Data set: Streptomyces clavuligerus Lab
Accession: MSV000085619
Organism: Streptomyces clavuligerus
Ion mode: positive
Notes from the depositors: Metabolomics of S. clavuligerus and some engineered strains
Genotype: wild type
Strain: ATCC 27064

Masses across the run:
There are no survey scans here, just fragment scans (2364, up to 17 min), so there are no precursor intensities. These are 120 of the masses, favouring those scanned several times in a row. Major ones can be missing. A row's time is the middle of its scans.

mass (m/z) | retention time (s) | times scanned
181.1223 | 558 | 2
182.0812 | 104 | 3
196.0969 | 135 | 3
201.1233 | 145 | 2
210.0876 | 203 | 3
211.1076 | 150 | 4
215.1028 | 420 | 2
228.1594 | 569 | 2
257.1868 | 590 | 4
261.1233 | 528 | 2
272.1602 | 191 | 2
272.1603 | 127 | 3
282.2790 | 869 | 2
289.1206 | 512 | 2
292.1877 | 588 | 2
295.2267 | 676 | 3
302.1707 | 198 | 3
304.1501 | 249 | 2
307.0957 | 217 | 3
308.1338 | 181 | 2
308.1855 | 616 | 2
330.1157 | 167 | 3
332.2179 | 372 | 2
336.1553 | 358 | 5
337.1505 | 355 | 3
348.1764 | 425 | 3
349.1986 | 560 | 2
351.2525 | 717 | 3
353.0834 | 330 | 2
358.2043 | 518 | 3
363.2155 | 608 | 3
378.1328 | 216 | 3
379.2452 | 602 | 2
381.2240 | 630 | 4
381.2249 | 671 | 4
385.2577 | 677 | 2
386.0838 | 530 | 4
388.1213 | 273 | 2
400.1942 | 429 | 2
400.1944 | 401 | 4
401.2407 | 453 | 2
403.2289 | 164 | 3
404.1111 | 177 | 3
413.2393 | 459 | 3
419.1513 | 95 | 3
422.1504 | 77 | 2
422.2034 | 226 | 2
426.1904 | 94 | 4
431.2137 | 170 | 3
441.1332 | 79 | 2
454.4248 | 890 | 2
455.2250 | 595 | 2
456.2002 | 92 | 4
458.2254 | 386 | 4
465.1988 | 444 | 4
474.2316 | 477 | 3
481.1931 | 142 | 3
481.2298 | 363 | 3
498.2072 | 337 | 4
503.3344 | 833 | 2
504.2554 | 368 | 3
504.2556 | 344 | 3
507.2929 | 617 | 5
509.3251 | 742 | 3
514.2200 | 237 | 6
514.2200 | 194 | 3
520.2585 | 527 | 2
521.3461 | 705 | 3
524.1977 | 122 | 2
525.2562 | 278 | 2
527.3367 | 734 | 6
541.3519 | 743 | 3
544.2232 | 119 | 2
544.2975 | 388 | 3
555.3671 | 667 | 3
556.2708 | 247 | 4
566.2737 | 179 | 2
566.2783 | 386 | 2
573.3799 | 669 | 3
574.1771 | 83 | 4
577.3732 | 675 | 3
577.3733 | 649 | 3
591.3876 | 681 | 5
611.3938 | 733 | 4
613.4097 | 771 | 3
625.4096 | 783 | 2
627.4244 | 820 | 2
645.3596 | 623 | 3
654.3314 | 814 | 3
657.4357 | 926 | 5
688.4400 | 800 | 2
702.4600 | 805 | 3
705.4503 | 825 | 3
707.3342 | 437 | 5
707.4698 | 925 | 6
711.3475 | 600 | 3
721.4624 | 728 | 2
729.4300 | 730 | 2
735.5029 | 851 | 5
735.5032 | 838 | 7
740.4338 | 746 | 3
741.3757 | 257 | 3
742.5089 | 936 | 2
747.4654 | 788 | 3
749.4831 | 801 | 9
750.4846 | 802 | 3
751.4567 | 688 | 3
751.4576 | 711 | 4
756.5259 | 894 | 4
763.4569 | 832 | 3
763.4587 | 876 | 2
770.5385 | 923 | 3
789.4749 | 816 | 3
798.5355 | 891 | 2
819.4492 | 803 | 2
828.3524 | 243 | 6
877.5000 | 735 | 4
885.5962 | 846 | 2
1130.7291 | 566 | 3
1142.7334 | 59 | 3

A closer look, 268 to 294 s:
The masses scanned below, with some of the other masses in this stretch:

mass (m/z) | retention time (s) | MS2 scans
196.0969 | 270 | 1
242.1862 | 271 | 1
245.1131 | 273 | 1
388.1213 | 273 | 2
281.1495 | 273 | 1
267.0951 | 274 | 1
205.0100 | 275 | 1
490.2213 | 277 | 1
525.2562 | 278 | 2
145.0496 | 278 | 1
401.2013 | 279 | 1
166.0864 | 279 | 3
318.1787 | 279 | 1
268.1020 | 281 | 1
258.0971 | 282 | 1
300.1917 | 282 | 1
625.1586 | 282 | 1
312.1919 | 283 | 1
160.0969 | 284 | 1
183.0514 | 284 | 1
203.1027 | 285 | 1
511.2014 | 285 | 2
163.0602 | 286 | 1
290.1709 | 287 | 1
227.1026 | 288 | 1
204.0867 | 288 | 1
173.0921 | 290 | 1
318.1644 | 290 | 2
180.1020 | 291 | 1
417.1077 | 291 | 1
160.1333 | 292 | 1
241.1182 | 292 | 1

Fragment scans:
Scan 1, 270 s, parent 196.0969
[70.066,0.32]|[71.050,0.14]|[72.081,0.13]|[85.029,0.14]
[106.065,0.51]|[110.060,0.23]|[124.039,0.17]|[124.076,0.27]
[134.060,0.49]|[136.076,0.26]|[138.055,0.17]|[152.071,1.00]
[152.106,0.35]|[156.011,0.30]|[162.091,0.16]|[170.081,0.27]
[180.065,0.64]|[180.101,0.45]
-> Ion formula probably C10H14NO3+.
Peak formulas, by exact mass:
180.065: C9H10NO3+ loss of CH4
170.081: C8H12NO3+ loss of C2H2
152.106: C9H14NO+ loss of CO2
152.071: C8H10NO2+ loss of C2H4O
138.055: C7H8NO2+ loss of C3H6O
136.076: C8H10NO+ loss of C2H4O2
134.060: C8H8NO+ loss of C2H6O2
124.076: C7H10NO+ loss of C3H4O2
124.039: C6H6NO2+ loss of C4H8O
110.060: C6H8NO+ loss of C4H6O2
106.065: C7H8N+ loss of C3H6O3
85.029: C4H5O2+ loss of C6H9NO
72.081: C4H10N+ loss of C6H4O3
71.050: C4H7O+ loss of C6H7NO2
70.066: C4H8N+ loss of C6H6O3

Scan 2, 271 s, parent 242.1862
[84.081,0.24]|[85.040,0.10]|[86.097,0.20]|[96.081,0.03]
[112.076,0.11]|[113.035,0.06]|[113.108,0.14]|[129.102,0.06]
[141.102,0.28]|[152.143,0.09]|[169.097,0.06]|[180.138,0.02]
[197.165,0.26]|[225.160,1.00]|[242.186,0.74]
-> C12H24N3O2+; most likely C12H23N3O2 as [M+H]+. No structure assigned.
Peak formulas, by exact mass:
242.186: precursor
225.160: C12H21N2O2+ loss of NH3
197.165: C11H21N2O+ loss of CH3NO
169.097: C8H13N2O2+ loss of C4H11N
152.143: C10H18N+ loss of C2H6N2O2
141.102: C7H13N2O+ loss of C5H11NO
129.102: C6H13N2O+ loss of C6H11NO
113.108: C6H13N2+ loss of C6H11NO2
113.035: C4H5N2O2+ loss of C8H19N
112.076: C6H10NO+ loss of C6H14N2O
86.097: C5H12N+ loss of C7H12N2O2
85.040: C3H5N2O+ loss of C9H19NO
84.081: C5H10N+ loss of C7H14N2O2
Possible structures for C12H23N3O2 [M+H]+ (probability):
3-(4-aminobutyl)-6-(2-methylpropyl)piperazine-2,5-dione, CC(C)CC1NC(=O)C(CCCCN)NC1=O 0.40
3-(4-aminobutyl)-6-[(2S)-butan-2-yl]piperazine-2,5-dione, CCC(C)C1NC(=O)C(CCCCN)NC1=O (in silico) 0.10
something else 0.50

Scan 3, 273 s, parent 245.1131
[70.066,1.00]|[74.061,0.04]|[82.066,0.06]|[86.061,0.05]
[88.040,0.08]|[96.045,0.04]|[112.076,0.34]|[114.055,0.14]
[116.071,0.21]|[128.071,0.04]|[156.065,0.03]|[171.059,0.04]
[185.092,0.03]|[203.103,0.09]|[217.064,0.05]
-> C10H17N2O5+; most likely C10H16N2O5 as [M+H]+. No structure assigned. Likely class: Carboxylic acids and derivatives.
Peak formulas, by exact mass:
203.103: C8H15N2O4+ loss of C2H2O
116.071: C5H10NO2+ loss of C5H7NO3
114.055: C5H8NO2+ loss of C5H9NO3
112.076: C6H10NO+ loss of C4H7NO4
88.040: C3H6NO2+ loss of C7H11NO3
86.061: C4H8NO+ loss of C6H9NO4
82.066: C5H8N+ loss of C5H9NO5
74.061: C3H8NO+ loss of C7H9NO4
70.066: C4H8N+ loss of C6H9NO5
Possible structures for C10H16N2O5 [M+H]+ (probability):
CC(=O)N1CCCC1C(=O)NC(CO)C(=O)O (in silico) 0.09
Prolylglutamic acid, O=C(O)CCC(NC(=O)C1CCCN1)C(=O)O 0.03
something else 0.88

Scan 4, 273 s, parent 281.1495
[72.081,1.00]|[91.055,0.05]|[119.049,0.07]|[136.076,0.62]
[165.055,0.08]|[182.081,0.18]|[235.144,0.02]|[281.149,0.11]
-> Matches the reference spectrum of Val-Tyr. Formula C14H20N2O4, ion [M+H]+, structure CC(C)C(N)C(=O)NC(Cc1ccc(O)cc1)C(=O)O. Belongs to Organic acids and derivatives / Carboxylic acids and derivatives.
Peak formulas, by exact mass:
281.149: precursor
235.144: C13H19N2O2+ loss of CH2O2
182.081: C9H12NO3+ (piece *NC(Cc1ccc(O)cc1)C(=O)O)
165.055: C9H9O3+ (piece *C(Cc1ccc(O)cc1)C(=O)O)
136.076: C8H10NO+ tyrosine immonium
119.049: C8H7O+ loss of C6H14N2O3
91.055: C7H7+ benzyl/tropylium
72.081: C4H10N+ valine immonium

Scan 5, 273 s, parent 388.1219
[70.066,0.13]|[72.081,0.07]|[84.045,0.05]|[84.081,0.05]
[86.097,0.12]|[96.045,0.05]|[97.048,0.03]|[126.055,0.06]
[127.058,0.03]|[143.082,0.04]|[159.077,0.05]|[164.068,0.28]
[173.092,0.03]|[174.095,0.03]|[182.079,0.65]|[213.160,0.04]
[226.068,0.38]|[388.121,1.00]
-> C14H23NNaO10+; most likely C14H23NO10 as [M+Na]+. No structure assigned.
Peak formulas, by exact mass:
388.121: precursor
226.068: C8H13NNaO5+ loss of C6H10O5
182.079: C7H13NNaO3+
164.068: C7H11NNaO2+
126.055: C6H8NO2+
96.045: C5H6NO+
86.097: C5H12N+
84.081: C5H10N+
84.045: C4H6NO+
72.081: C4H10N+
70.066: C4H8N+

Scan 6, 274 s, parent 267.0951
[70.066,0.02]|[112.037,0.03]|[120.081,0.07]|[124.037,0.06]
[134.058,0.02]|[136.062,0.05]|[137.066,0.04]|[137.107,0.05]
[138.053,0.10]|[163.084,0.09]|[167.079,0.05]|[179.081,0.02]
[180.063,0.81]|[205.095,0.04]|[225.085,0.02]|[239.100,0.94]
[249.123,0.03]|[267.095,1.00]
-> Ion formula C10H16N2NaO5+; adduct and structure open. This ion alone may not settle the call.
Peak formulas, by exact mass:
267.095: precursor
239.100: C9H16N2NaO4+ loss of CO
205.095: C9H14N2NaO2+ loss of CH2O3
180.063: C7H11NNaO3+ loss of C3H5NO2
167.079: C6H12N2NaO2+ loss of C4H4O3
163.084: C7H12N2NaO+ loss of C3H4O4
138.053: C5H9NNaO2+ loss of C5H7NO3
137.107: C8H13N2+ loss of C2H3NaO5
124.037: C4H7NNaO2+ loss of C6H9NO3
120.081: C8H10N+ loss of C2H6NNaO5

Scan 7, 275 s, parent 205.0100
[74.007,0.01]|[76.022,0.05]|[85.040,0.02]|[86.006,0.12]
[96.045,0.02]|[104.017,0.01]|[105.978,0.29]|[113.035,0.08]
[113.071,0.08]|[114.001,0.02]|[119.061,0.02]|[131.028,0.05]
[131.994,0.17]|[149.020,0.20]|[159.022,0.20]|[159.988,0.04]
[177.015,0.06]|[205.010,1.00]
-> Ion formula probably C6H9N2O2S2+.
Peak formulas, by exact mass:
205.010: precursor
177.015: C5H9N2OS2+ loss of CO
159.988: C5H6NOS2+ loss of CH3NO
159.022: C5H7N2O2S+ loss of CH2S
149.020: C4H9N2S2+ loss of C2O2
131.994: C4H6NS2+ loss of C2H3NO2
131.028: C4H7N2OS+ loss of C2H2OS
114.001: C4H4NOS+ loss of C2H5NOS
113.071: C5H9N2O+ loss of COS2
113.035: C4H5N2O2+ loss of C2H4S2
105.978: C2H4NS2+ loss of C4H5NO2
104.017: C3H6NOS+ loss of C3H3NOS
96.045: C5H6NO+ loss of CH3NOS2
86.006: C3H4NS+ loss of C3H5NO2S
85.040: C3H5N2O+ loss of C3H4OS2
76.022: C2H6NS+ loss of C4H3NO2S
74.007: C2H4NS+ loss of C4H5NO2S

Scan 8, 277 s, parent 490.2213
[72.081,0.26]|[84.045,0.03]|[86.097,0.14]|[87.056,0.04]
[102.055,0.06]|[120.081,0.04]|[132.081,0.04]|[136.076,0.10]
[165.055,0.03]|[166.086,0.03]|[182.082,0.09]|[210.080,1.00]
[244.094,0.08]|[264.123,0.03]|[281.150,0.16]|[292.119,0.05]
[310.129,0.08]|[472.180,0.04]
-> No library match. Tentative formulas, best first: C21H36N3O8S+ 0.22. Low-mass fragments fit 136.076 C8H10NO+, 102.055 C4H8NO2+, 86.097 C5H12N+.

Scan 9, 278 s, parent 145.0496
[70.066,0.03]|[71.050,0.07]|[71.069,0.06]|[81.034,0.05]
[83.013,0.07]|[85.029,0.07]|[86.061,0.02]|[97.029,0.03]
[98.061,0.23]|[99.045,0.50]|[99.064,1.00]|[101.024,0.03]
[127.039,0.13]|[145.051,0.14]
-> Ion formula probably C6H9O4+. Some main peaks are unassigned, so the spectrum may be mixed.

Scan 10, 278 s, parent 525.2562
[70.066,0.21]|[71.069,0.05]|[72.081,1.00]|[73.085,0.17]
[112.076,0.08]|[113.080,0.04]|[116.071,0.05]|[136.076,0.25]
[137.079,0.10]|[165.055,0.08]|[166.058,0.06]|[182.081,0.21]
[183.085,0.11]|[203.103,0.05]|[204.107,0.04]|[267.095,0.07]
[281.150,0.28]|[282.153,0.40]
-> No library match. Formula: undetermined. Low-mass fragments fit 136.076 C8H10NO+, 116.071 C5H10NO2+, 112.076 C6H10NO+. Commonly read as 136.076 (tyrosine immonium), though other structures fit.

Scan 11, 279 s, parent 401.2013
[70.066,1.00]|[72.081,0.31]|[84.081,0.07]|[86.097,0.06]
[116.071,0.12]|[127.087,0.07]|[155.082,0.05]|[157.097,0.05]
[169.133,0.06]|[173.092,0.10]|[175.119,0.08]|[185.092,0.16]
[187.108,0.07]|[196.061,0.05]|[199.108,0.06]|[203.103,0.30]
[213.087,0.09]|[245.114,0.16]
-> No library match. Formula: undetermined. Low-mass fragments fit 173.092 C7H13N2O3+, 169.133 C9H17N2O+, 157.097 C7H13N2O2+, 155.082 C7H11N2O2+, 127.087 C6H11N2O+, 116.071 C5H10NO2+, 86.097 C5H12N+, 84.081 C5H10N+.

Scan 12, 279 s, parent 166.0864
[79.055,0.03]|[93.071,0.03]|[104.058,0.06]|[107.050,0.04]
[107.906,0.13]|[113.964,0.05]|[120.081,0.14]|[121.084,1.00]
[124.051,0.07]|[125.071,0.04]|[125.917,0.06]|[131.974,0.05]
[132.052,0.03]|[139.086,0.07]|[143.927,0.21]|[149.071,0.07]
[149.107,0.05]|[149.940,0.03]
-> C9H12NO2+; most likely C9H11NO2 as [M+H]+. No structure assigned. Some main peaks are unassigned, so the spectrum may be mixed.

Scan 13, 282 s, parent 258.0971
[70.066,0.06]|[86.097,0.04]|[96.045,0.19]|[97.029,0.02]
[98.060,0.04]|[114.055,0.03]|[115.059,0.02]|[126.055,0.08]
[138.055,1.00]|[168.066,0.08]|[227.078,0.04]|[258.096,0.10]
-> Ion formula C11H16NO6+; adduct and structure open.
Peak formulas, by exact mass:
258.096: precursor
168.066: C8H10NO3+ loss of C3H6O3
138.055: C7H8NO2+ loss of C4H8O4
126.055: C6H8NO2+ loss of C5H8O4
96.045: C5H6NO+ loss of C6H10O5
70.066: C4H8N+ loss of C7H8O6
Possible structures for C11H17NO7 [M+H-H2O]+ (probability):
C=CC(=O)N(C(C)=O)C1C(O)OC(CO)C(O)C1O 0.25
CC(O)=NC1C2OCC(O2)C(O)C1OC(C)C(=O)O 0.03
something else 0.72

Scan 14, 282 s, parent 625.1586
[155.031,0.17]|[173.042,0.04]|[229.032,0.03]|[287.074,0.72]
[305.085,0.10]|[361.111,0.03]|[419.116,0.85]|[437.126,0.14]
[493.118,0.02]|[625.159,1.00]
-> Tentatively Ribocitrin, O=C(O)CCC(CC(=O)O)(OC1OC(CO)C(OC2OC(CO)C(O)C2OC2OC(CO)C(O)C2O)C1O)C(=O)O or a related isomer (C22H34O19, [M+Na]+). Likely class: Organooxygen compounds.
Peak formulas, by exact mass:
625.159: precursor
437.126: C15H26NaO13+ loss of C7H8O6
419.116: C15H24NaO12+
305.085: C10H18NaO9+
287.074: C10H16NaO8+
173.042: C5H10NaO5+
155.031: C5H8NaO4+
Possible structures for C22H34O19 [M+Na]+ (probability):
Ribocitrin, O=C(O)CCC(CC(=O)O)(OC1OC(CO)C(OC2OC(CO)C(O)C2OC2OC(CO)C(O)C2O)C1O)C(=O)O 0.28
O=C(O)CCC(CC(=O)O)(OC1OC(CO)C(OC2OC(CO)C(O)C2O)C1OC1OC(CO)C(O)C1O)C(=O)O 0.18
something else 0.54

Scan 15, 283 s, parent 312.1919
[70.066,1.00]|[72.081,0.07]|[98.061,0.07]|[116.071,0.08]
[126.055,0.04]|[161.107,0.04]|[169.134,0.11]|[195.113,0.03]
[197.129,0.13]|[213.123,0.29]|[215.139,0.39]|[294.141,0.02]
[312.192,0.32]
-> C15H26N3O4+; most likely C15H25N3O4 as [M+H]+. No structure assigned.
Peak formulas, by exact mass:
312.192: precursor
215.139: C10H19N2O3+ loss of C5H7NO
213.123: C10H17N2O3+ loss of C5H9NO
197.129: C10H17N2O2+ loss of C5H9NO2
169.134: C9H17N2O+ loss of C6H9NO3
161.107: C10H13N2+ loss of C5H13NO4
116.071: C5H10NO2+ loss of C10H16N2O2
98.061: C5H8NO+
72.081: C4H10N+
70.066: C4H8N+
Possible structures for C15H25N3O4 [M+H]+ (probability):
Pro-Pro-Val, CC(C)C(NC(=O)C1CCCN1C(=O)C1CCCN1)C(=O)O 0.39
Val-pro-pro, CC(C)C(N)C(=O)N1CCCC1C(=O)N1CCCC1C(=O)O 0.11
Pro-Val-Pro, CC(C)C(NC(=O)C1CCCN1)C(=O)N1CCCC1C(=O)O 0.07
something else 0.43

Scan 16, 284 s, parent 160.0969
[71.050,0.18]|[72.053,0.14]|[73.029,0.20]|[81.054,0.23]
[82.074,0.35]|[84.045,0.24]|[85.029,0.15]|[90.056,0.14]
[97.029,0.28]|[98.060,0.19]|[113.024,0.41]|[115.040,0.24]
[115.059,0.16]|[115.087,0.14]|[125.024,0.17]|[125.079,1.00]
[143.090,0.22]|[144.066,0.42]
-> C7H14NO3+; most likely C7H13NO3 as [M+H]+. No structure assigned. Some main peaks are unassigned, so the spectrum may be mixed.

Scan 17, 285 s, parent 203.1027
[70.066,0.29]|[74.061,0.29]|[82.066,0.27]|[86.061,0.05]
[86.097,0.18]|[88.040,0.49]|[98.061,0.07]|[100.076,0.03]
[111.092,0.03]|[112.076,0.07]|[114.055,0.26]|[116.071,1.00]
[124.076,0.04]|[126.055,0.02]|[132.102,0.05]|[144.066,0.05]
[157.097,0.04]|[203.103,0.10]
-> Ion formula C8H15N2O4+; adduct and structure open.
Peak formulas, by exact mass:
203.103: precursor
157.097: C7H13N2O2+ loss of CH2O2
144.066: C6H10NO3+ loss of C2H5NO
132.102: C6H14NO2+ loss of C2HNO2
124.076: C7H10NO+ loss of CH5NO3
116.071: C5H10NO2+ loss of C3H5NO2
114.055: C5H8NO2+ loss of C3H7NO2
112.076: C6H10NO+ loss of C2H5NO3
98.061: C5H8NO+ loss of C3H7NO3
88.040: C3H6NO2+ loss of C5H9NO2
86.097: C5H12N+ loss of C3H3NO4
86.061: C4H8NO+ loss of C4H7NO3
82.066: C5H8N+ loss of C3H7NO4
74.061: C3H8NO+ loss of C5H7NO3
70.066: C4H8N+ loss of C4H7NO4

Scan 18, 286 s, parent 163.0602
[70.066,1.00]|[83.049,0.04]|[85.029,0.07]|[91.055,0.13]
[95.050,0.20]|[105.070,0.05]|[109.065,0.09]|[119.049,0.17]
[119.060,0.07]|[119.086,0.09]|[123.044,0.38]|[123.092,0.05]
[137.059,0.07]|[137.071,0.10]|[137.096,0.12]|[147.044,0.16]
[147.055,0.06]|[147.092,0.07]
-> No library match. Formula: undetermined. Low-mass fragments fit 119.060 C7H7N2+, 109.065 C7H9O+, 95.050 C6H7O+.

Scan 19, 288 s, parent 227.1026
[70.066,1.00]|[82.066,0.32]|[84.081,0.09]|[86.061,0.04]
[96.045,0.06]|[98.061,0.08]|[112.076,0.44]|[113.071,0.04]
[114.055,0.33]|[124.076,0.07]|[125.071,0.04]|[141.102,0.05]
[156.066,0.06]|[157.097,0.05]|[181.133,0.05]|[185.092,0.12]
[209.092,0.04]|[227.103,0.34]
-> Ion formula C10H15N2O4+; adduct and structure open. Likely class: Carboxylic acids and derivatives.
Peak formulas, by exact mass:
227.103: precursor
185.092: C8H13N2O3+ loss of C2H2O
157.097: C7H13N2O2+ loss of C3H2O2
156.066: C7H10NO3+ loss of C3H5NO
141.102: C7H13N2O+ loss of C3H2O3
124.076: C7H10NO+ loss of C3H5NO3
114.055: C5H8NO2+ loss of C5H7NO2
113.071: C5H9N2O+ loss of C5H6O3
112.076: C6H10NO+ loss of C4H5NO3
98.061: C5H8NO+ loss of C5H7NO3
96.045: C5H6NO+ loss of C5H9NO3
86.061: C4H8NO+ loss of C6H7NO3
84.081: C5H10N+ loss of C5H5NO4
82.066: C5H8N+ loss of C5H7NO4
70.066: C4H8N+ loss of C6H7NO4

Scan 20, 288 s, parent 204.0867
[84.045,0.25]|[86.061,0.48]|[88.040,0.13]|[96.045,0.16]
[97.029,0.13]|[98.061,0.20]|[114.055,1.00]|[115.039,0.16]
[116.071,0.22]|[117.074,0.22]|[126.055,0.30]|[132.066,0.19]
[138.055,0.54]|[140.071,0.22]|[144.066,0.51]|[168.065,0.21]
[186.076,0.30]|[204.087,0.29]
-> C8H14NO5+; most likely C8H13NO5 as [M+H]+. No structure assigned.
Peak formulas, by exact mass:
204.087: precursor
186.076: C8H12NO4+ loss of H2O
168.065: C8H10NO3+ loss of 2 H2O
144.066: C6H10NO3+ loss of C2H4O2
140.071: C7H10NO2+ loss of CH2O2 + H2O
138.055: C7H8NO2+
132.066: C5H10NO3+ loss of C3H4O2
126.055: C6H8NO2+ loss of C2H6O3
116.071: C5H10NO2+ loss of C3H4O3
115.039: C5H7O3+ loss of C3H7NO2
114.055: C5H8NO2+ loss of C3H6O3
98.061: C5H8NO+ loss of C3H6O4
97.029: C5H5O2+ loss of C3H9NO3
96.045: C5H6NO+ loss of C3H8O4
88.040: C3H6NO2+ loss of C5H8O3
86.061: C4H8NO+ loss of C4H6O4
84.045: C4H6NO+ loss of C4H8O4

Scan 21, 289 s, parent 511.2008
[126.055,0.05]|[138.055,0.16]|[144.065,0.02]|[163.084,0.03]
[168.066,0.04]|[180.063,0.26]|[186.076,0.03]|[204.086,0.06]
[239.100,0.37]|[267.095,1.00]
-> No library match. Formula: undetermined. Low-mass fragments fit 138.055 C7H8NO2+, 126.055 C6H8NO2+.

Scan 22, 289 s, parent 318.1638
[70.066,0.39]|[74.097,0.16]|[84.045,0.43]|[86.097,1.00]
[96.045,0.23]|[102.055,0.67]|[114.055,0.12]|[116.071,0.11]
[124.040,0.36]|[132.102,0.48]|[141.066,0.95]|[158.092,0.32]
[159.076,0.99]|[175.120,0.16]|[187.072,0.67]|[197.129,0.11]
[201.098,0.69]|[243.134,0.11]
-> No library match. Formula: undetermined. Low-mass fragments fit 132.102 C6H14NO2+, 116.071 C5H10NO2+, 114.055 C5H8NO2+, 102.055 C4H8NO2+, 96.045 C5H6NO+, 86.097 C5H12N+. Commonly read as 86.097 (leucine or isoleucine immonium), though other structures fit.

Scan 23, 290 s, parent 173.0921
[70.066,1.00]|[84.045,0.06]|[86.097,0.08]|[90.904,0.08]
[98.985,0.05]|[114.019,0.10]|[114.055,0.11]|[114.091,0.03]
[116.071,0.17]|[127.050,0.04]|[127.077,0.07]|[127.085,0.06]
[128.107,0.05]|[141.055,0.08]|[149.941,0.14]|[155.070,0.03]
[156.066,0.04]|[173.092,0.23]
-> C7H13N2O3+; most likely C7H12N2O3 as [M+H]+. No structure assigned. Likely class: Carboxylic acids and derivatives.
Peak formulas, by exact mass:
173.092: precursor
116.071: C5H10NO2+ loss of C2H3NO
114.055: C5H8NO2+ loss of C2H5NO
114.019: C4H4NO3+ loss of C3H9N
86.097: C5H12N+ loss of C2HNO3
84.045: C4H6NO+ loss of C3H7NO2
70.066: C4H8N+ loss of C3H5NO3

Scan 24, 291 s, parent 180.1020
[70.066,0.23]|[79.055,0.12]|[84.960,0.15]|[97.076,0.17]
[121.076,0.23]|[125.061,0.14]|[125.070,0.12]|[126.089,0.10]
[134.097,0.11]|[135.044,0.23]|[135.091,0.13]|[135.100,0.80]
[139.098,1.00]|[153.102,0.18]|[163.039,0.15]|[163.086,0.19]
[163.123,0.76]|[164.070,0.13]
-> C10H14NO2+; most likely C10H13NO2 as [M+H]+. No structure assigned. Some main peaks are unassigned, so the spectrum may be mixed.

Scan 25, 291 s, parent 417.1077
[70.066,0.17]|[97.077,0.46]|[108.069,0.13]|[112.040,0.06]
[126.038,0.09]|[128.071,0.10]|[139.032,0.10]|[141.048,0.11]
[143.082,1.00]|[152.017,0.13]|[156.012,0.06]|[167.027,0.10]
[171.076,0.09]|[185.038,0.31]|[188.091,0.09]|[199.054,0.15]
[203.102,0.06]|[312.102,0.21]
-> Tentatively O-Carbamoyl-deacetylcephalosporin C, NC(=O)OCC1=C(C(=O)O)N2C(=O)C(NC(=O)CCCC(N)C(=O)O)C2SC1 or a related isomer (C15H20N4O8S, [M+H]+). Likely class: Lactams.
Peak formulas, by exact mass:
312.102: C13H18N3O4S+ loss of C2H3NO4
203.102: C8H15N2O4+
199.054: C8H11N2O2S+
188.091: C8H14NO4+
171.076: C7H11N2O3+
167.027: C7H7N2OS+
156.012: C6H6NO2S+
152.017: C7H6NOS+
143.082: C6H11N2O2+
141.048: C6H9N2S+
139.032: C6H7N2S+
128.071: C6H10NO2+
126.038: C6H8NS+
112.040: C5H6NO2+
108.069: C6H8N2+•
97.077: C5H9N2+
70.066: C4H8N+
Possible structures for C15H20N4O8S [M+H]+ (probability):
O-Carbamoyl-deacetylcephalosporin C, NC(=O)OCC1=C(C(=O)O)N2C(=O)C(NC(=O)CCCC(N)C(=O)O)C2SC1 0.46
something else 0.54

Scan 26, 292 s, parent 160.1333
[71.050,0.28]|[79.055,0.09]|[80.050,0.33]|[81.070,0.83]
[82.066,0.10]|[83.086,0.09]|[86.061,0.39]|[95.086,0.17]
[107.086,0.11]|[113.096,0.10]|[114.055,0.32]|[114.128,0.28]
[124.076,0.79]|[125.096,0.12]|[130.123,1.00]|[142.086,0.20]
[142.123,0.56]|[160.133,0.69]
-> Ion formula C8H18NO2+; adduct and structure open.
Peak formulas, by exact mass:
160.133: precursor
142.123: C8H16NO+ loss of H2O
130.123: C7H16NO+ loss of CH2O
125.096: C8H13O+ loss of H2O + NH3
114.128: C7H16N+ loss of CH2O2
113.096: C7H13O+ loss of CH5NO
107.086: C8H11+ loss of 2 H2O + NH3
95.086: C7H11+
86.061: C4H8NO+ loss of C4H10O
83.086: C6H11+ loss of C2H7NO2
82.066: C5H8N+
81.070: C6H9+
80.050: C5H6N+
79.055: C6H7+
71.050: C4H7O+ loss of C4H11NO

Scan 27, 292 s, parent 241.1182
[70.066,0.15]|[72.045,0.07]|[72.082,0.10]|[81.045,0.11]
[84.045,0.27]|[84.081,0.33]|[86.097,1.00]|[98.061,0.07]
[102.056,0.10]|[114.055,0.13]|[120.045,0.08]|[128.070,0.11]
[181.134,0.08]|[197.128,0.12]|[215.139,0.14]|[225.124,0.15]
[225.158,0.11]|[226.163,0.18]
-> Ion formula probably C11H17N2O4+.
Peak formulas, by exact mass:
197.128: C10H17N2O2+ loss of CO2
128.070: C6H10NO2+ loss of C5H7NO2
120.045: C7H6NO+ loss of C4H11NO3
114.055: C5H8NO2+ loss of C6H9NO2
102.056: C4H8NO2+ loss of C7H9NO2
98.061: C5H8NO+ loss of C6H9NO3
86.097: C5H12N+ loss of C6H5NO4
84.081: C5H10N+ loss of C6H7NO4
84.045: C4H6NO+ loss of C7H11NO3
81.045: C4H5N2+ loss of C7H12O4
72.082: C4H10N+ loss of C7H7NO4
72.045: C3H6NO+ loss of C8H11NO3
70.066: C4H8N+ loss of C7H9NO4

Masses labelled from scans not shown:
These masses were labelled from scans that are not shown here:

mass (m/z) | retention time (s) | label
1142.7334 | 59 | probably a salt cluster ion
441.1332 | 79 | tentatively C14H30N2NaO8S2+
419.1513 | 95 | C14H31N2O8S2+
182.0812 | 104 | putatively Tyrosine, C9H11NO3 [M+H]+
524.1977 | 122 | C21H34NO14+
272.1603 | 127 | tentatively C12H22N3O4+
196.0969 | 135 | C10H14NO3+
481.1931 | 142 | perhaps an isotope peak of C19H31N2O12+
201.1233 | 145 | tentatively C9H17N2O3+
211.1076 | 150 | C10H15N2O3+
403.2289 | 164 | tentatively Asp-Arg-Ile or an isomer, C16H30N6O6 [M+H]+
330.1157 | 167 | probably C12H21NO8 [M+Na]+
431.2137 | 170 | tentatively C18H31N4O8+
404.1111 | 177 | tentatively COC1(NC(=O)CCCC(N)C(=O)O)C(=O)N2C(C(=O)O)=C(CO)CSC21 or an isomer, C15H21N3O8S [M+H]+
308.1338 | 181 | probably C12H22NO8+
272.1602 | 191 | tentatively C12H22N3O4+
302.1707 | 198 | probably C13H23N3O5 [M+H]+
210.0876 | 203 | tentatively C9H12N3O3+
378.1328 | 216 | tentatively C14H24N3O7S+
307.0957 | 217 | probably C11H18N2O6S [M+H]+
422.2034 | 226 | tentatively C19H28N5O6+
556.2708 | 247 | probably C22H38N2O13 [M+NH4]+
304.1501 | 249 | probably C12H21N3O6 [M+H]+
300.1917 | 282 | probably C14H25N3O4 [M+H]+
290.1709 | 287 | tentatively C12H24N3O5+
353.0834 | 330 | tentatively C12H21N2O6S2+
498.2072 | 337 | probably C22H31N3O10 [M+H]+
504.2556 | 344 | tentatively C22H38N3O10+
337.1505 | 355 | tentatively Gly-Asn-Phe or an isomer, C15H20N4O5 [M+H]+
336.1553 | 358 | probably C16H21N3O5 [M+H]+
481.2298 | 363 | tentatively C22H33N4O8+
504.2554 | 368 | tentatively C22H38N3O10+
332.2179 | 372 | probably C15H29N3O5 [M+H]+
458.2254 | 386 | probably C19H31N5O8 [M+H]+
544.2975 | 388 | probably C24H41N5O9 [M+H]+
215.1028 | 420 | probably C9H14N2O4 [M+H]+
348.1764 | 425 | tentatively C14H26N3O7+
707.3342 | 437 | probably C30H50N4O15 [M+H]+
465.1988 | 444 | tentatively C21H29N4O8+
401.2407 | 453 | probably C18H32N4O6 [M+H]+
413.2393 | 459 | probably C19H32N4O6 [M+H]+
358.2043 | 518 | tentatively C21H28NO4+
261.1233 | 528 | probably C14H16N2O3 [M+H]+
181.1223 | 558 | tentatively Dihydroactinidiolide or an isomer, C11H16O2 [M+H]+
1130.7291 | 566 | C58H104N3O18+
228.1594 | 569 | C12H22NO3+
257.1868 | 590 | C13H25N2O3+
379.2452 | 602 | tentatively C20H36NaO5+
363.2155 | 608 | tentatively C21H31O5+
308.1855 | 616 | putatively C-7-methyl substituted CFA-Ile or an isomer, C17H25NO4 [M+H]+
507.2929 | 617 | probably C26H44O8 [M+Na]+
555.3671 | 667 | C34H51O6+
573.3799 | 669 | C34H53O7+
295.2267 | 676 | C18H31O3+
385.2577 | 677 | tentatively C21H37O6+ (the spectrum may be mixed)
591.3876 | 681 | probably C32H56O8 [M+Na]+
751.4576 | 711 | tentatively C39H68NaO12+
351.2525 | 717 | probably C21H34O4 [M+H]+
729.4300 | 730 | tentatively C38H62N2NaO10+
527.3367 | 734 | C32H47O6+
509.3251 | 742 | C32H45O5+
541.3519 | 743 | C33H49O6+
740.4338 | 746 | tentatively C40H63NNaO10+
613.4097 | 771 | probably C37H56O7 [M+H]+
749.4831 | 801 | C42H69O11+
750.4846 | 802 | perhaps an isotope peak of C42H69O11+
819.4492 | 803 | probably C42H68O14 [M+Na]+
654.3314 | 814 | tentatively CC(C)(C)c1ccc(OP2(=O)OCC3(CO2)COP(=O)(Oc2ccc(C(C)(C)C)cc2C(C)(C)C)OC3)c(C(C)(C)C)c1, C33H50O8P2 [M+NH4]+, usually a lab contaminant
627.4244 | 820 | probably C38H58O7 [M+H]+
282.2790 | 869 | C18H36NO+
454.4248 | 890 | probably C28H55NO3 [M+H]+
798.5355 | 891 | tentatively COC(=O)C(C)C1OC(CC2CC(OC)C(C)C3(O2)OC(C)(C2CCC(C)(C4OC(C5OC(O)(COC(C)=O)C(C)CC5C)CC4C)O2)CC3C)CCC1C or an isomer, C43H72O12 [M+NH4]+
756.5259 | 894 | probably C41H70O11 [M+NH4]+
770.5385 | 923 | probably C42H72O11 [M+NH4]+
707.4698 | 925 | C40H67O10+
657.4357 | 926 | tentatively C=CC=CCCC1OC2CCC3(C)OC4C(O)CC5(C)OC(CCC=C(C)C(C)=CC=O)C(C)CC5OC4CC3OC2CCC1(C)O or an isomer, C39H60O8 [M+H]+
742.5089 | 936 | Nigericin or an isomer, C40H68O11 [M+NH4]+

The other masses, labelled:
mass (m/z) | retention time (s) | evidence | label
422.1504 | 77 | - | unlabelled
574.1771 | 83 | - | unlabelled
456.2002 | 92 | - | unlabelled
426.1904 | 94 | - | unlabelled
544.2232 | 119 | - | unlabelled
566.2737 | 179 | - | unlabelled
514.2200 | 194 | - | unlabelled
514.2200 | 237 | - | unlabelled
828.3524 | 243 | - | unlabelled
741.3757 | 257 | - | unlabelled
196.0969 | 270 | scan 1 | tentatively C10H14NO3+
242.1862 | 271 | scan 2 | probably C12H23N3O2 [M+H]+
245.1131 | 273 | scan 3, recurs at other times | probably C10H16N2O5 [M+H]+ (perhaps background, or a peak's tail)
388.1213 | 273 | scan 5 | probably C14H23NO10 [M+Na]+
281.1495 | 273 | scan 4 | putatively Val-Tyr, C14H20N2O4 [M+H]+
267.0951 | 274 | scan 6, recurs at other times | probably C10H16N2NaO5+ (perhaps background, or a peak's tail)
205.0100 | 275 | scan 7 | tentatively C6H9N2O2S2+
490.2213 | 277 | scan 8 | unlabelled
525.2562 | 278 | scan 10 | unlabelled
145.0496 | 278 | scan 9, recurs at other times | tentatively C6H9O4+ (the spectrum may be mixed) (perhaps background, or a peak's tail)
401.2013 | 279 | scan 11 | unlabelled
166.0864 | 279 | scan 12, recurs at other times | probably C9H11NO2 [M+H]+ (the spectrum may be mixed) (perhaps background, or a peak's tail)
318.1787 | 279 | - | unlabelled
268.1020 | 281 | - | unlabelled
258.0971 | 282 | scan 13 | C11H16NO6+
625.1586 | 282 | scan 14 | tentatively Ribocitrin or an isomer, C22H34O19 [M+Na]+
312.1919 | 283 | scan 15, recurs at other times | probably C15H25N3O4 [M+H]+ (perhaps background, or a peak's tail)
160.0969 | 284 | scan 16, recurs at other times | probably C7H13NO3 [M+H]+ (the spectrum may be mixed) (perhaps background, or a peak's tail)
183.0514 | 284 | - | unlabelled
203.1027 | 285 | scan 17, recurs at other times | C8H15N2O4+ (perhaps background, or a peak's tail)
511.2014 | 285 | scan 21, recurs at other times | unlabelled (perhaps background, or a peak's tail)
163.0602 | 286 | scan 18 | unlabelled
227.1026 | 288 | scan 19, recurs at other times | C10H15N2O4+ (perhaps background, or a peak's tail)
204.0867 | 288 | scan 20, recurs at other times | probably C8H13NO5 [M+H]+ (perhaps background, or a peak's tail)
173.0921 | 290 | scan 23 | probably C7H12N2O3 [M+H]+
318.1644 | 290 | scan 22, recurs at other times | unlabelled (perhaps background, or a peak's tail)
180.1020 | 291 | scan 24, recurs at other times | probably C10H13NO2 [M+H]+ (the spectrum may be mixed) (perhaps background, or a peak's tail)
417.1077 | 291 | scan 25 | tentatively O-Carbamoyl-deacetylcephalosporin C or an isomer, C15H20N4O8S [M+H]+
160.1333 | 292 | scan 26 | C8H18NO2+
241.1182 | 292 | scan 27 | tentatively C11H17N2O4+
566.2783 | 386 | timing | probably [M+Na]+ of the molecule that gives 544.2975 (C24H41N5O9)
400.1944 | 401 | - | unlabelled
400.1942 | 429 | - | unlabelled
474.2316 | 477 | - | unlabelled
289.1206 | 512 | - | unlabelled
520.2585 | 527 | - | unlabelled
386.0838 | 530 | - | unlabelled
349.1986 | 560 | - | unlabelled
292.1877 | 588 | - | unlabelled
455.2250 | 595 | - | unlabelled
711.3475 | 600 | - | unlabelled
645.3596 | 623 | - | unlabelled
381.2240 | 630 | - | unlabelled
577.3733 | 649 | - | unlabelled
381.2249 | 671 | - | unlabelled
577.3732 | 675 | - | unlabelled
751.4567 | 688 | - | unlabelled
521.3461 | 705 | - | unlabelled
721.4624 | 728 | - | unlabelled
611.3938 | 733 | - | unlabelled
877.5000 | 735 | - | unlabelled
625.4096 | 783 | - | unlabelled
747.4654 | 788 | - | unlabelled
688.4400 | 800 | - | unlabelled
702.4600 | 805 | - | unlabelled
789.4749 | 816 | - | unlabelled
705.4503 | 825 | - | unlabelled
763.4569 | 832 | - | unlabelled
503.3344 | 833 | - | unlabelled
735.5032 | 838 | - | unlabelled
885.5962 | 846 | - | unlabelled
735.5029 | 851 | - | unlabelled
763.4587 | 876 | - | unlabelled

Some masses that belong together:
- At 388 s, 2 masses probably come from one molecule, C24H41N5O9: 544.2975 [M+H]+ and 566.2783 [M+Na]+.